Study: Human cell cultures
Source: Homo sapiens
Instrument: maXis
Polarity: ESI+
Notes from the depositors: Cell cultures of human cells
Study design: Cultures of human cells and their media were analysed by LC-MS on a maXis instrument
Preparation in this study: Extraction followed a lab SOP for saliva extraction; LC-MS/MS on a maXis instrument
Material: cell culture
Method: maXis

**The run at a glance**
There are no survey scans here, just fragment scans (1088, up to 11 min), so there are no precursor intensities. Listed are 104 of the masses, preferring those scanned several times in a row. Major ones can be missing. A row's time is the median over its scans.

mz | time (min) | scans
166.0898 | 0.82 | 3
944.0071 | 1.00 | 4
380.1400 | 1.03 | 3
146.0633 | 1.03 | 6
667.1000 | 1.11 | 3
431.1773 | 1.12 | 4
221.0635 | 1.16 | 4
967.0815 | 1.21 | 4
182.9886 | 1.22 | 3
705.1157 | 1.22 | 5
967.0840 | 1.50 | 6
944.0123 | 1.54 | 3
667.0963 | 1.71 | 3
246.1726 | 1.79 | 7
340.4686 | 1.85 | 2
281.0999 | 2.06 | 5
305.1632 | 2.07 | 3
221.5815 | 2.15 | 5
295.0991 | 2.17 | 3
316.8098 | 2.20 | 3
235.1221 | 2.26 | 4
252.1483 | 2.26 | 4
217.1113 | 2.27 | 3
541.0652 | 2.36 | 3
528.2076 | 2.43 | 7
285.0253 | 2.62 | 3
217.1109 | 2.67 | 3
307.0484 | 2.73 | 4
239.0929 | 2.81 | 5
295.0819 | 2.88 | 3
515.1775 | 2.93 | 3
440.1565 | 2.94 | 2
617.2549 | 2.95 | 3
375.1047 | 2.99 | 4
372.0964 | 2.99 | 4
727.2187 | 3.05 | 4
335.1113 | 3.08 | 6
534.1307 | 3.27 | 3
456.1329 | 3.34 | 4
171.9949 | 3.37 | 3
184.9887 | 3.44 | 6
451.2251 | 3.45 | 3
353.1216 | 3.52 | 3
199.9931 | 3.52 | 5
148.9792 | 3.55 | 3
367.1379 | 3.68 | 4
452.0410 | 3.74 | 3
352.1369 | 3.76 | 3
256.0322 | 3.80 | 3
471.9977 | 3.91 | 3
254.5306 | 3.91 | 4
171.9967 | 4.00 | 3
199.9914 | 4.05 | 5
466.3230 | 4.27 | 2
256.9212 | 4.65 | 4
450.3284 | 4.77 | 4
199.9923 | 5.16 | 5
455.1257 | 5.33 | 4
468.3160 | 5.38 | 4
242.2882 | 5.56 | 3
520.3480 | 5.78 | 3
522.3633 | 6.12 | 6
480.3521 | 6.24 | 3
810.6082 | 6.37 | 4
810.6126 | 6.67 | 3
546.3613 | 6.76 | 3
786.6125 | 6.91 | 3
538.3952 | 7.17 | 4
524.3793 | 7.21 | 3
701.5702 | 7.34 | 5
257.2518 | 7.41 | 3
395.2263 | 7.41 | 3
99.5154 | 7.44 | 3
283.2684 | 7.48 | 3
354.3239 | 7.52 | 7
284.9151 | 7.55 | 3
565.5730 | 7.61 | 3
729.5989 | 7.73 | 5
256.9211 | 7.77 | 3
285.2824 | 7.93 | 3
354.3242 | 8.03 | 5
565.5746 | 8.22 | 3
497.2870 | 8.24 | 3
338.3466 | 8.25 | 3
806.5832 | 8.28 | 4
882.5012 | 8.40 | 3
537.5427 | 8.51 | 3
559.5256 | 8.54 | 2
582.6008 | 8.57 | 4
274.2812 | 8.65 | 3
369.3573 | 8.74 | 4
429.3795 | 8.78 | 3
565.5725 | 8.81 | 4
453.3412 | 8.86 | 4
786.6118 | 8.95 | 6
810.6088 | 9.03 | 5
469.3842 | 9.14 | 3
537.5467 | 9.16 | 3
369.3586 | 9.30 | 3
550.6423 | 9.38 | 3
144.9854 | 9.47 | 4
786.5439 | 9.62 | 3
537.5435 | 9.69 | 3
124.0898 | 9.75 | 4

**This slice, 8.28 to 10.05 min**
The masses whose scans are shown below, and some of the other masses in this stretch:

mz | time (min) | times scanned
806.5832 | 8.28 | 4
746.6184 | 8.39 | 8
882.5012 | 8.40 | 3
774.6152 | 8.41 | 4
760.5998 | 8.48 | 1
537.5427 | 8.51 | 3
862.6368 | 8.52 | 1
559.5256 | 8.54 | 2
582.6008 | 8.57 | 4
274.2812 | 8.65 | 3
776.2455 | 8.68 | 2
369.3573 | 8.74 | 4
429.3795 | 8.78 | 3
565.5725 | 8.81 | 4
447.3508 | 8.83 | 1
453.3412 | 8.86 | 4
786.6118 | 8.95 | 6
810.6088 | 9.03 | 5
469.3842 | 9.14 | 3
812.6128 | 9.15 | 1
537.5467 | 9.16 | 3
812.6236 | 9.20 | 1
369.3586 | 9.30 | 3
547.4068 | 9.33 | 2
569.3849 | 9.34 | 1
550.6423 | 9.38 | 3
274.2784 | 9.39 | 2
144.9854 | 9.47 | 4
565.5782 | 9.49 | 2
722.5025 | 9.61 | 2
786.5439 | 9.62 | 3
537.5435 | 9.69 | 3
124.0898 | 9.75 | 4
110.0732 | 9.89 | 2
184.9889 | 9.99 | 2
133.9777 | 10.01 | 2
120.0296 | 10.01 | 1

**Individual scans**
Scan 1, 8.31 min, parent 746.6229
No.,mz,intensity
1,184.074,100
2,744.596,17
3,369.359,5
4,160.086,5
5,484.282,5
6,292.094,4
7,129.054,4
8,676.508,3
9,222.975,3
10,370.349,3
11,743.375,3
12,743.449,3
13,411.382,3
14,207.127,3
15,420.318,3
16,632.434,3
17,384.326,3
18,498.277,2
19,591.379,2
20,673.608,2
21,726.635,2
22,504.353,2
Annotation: Tentative composition C41H85N3O6P+. Estimated probability 0.58.
Fragment ions:
160.086 C9H10N3+

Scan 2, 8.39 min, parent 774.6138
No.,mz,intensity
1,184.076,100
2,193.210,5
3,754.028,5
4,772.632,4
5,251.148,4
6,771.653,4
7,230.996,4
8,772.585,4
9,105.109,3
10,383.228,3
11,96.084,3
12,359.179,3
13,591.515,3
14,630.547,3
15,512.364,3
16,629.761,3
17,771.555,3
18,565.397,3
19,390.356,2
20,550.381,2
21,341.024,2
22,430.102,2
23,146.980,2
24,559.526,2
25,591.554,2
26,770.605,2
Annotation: Tentative composition C42H85N3O7P+. Estimated probability 0.51.

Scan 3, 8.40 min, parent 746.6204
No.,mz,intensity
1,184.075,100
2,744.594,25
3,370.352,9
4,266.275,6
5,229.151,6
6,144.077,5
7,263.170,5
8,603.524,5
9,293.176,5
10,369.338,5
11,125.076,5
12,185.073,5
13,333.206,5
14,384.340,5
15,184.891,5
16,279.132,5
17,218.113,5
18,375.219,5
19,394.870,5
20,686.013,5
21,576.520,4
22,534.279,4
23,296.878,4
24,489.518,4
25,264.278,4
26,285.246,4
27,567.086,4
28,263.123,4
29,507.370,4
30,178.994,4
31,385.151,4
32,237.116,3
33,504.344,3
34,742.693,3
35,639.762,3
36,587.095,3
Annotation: Tentative composition C41H85N3O6P+. Estimated probability 0.58.
Fragment ions:
489.518 C33H65N2+
370.352 C26H44N+
144.077 C5H10N3O2+

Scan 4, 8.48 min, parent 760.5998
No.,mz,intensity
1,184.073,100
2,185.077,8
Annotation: Ion C42H83NO8P+, likely [M+H]+ of C42H82NO8P; structure open. Estimated probability 0.98. Likely class: Glycerophospholipids.
Fragment ions:
184.073 C5H15NO4P+

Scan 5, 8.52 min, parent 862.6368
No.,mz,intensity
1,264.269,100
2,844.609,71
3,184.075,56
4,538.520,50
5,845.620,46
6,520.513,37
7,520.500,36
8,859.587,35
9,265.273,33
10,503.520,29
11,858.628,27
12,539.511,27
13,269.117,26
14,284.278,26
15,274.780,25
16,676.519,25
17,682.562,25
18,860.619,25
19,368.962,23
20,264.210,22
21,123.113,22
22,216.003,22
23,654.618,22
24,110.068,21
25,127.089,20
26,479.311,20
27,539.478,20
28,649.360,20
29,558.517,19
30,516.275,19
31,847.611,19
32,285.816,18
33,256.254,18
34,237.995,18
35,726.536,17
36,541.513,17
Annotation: Level 3: PC 42:6 | C50H88NO8P | [M+H]+.
Fragment ions:
539.511 C34H67O4+
520.513 C34H66NO2+
516.275 C25H43NO8P+
503.520 C35H67O+
479.311 C24H48O7P+
264.269 C18H34N+

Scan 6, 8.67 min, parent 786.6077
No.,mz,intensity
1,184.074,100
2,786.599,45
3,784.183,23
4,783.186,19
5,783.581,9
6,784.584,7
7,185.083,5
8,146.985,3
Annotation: Composition C44H85NO8P+; not identified further. Estimated probability 0.99. Likely class: Glycerophospholipids.
Fragment ions:
786.599 C44H85NO8P+ (precursor)
185.083 C9H13O4+
184.074 C5H15NO4P+

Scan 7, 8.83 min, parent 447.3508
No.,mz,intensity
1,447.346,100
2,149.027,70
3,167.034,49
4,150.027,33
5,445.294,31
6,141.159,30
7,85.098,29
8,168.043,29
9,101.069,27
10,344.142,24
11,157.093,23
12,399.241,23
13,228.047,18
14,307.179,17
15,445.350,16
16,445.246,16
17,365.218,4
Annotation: Ion C28H47O4+, likely [M+H]+ of C28H46O4; structure open. Much of the strong signal is not assigned to this ion.

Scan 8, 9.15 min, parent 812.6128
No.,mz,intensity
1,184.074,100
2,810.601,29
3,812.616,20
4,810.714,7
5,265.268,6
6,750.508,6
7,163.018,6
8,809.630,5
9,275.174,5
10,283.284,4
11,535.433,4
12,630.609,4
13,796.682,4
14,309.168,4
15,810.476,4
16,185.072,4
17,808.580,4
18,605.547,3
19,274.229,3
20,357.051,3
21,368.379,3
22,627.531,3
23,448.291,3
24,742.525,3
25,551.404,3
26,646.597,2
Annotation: Ion C46H87NO8P+, likely [M+H]+ of C46H86NO8P; structure open. This scan alone may not settle the call. Estimated probability 0.77.
Fragment ions:
812.616 C46H87NO8P+ (precursor)
184.074 C5H15NO4P+

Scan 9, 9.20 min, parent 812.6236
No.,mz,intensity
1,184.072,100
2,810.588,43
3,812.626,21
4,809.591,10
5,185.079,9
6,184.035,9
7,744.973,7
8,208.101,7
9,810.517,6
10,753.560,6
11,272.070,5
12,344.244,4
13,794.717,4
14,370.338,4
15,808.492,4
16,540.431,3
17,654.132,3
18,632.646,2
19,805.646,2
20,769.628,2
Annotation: [M+H]+ of PC 38:3, C46H86NO8P (rule-based lipid annotation).
Fragment ions:
812.626 C46H87NO8P+ (precursor)
344.244 C18H34NO5+

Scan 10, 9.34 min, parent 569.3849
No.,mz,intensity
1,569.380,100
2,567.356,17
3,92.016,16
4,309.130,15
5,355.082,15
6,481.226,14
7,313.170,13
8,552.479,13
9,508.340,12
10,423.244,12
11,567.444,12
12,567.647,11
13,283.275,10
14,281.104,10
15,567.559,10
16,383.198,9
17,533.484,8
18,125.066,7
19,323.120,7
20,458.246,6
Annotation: Composition C33H54NaO6+; not identified further. Another ion of the same compound would help confirm this. Much of the strong signal is not assigned to this ion.

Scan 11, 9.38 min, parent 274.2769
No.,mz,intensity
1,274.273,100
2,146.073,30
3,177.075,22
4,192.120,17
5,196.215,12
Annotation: Tentative composition C16H36NO2+.

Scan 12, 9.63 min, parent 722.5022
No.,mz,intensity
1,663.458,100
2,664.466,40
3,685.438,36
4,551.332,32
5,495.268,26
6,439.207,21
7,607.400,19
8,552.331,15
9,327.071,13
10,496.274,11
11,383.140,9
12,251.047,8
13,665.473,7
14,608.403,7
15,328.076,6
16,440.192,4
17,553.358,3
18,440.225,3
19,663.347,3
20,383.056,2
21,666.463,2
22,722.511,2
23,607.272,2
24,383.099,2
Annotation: Tentative composition C44H69NO5P+. Estimated probability 0.58.
Fragment ions:
665.473 C42H66O4P+ (C2H3NO lost)
663.458 C42H64O4P+ (C2H5NO lost)
607.400 C38H56O4P+
552.331 C33H47NO4P+
551.332 C34H48O4P+
495.268 C30H40O4P+
439.207 C26H32O4P+
383.140 C22H24O4P+
251.047 C12H12O4P+

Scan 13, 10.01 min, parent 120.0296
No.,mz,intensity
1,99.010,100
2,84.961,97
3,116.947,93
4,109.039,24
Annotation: Tentative composition C3H6NO4+. Much of the strong signal is not assigned to this ion.

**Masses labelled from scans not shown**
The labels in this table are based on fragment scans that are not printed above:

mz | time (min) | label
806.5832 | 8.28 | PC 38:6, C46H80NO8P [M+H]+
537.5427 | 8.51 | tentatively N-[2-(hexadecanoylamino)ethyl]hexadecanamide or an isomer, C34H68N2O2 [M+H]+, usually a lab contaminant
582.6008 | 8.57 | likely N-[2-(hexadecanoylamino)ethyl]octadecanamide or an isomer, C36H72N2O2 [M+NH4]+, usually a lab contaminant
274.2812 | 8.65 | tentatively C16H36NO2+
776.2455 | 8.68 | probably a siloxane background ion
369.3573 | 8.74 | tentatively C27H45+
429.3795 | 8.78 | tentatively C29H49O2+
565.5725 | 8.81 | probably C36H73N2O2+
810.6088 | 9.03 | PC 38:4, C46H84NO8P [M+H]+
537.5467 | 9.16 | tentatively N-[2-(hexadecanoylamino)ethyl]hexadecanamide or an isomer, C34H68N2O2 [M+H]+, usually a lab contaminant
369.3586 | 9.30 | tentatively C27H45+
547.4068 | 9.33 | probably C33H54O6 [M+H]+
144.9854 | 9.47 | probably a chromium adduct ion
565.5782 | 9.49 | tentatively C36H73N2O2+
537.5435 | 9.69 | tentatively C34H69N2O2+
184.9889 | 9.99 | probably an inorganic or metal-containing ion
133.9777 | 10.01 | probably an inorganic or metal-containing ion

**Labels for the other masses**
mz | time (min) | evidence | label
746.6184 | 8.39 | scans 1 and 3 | tentatively C41H85N3O6P+
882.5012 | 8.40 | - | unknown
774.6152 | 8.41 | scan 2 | tentatively C42H85N3O7P+
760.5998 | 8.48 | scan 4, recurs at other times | probably C42H82NO8P [M+H]+ (perhaps background, or a peak's tail)
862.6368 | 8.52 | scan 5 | PC 42:6, C50H88NO8P [M+H]+
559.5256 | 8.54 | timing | probably [M+Na]+ of the molecule that gives 537.5427 (tentatively N-[2-(hexadecanoylamino)ethyl]hexadecanamide or an isomer), usually a lab contaminant
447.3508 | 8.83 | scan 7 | probably C28H46O4 [M+H]+ (the spectrum may be mixed)
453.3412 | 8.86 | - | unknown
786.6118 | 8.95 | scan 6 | C44H85NO8P+
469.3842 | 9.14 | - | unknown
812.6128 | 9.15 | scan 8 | probably C46H86NO8P [M+H]+
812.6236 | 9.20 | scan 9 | PC 38:3, C46H86NO8P [M+H]+
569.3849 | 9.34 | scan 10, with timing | probably [M+Na]+ of the molecule that gives 547.4068 (C33H54O6)
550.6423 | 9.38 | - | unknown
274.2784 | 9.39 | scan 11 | tentatively C16H36NO2+
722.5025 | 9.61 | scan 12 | tentatively C44H69NO5P+
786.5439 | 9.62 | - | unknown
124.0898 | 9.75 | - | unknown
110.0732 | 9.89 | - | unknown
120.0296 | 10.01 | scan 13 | tentatively C3H6NO4+ (the spectrum may be mixed)

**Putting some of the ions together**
- At 8.51 min, 2 masses probably come from one molecule, tentatively N-[2-(hexadecanoylamino)ethyl]hexadecanamide or an isomer (C34H68N2O2), usually a lab contaminant: 537.5427 [M+H]+ and 559.5256 [M+Na]+.
- At 9.33 min, 2 masses probably come from one molecule, C33H54O6: 547.4068 [M+H]+ and 569.3849 [M+Na]+.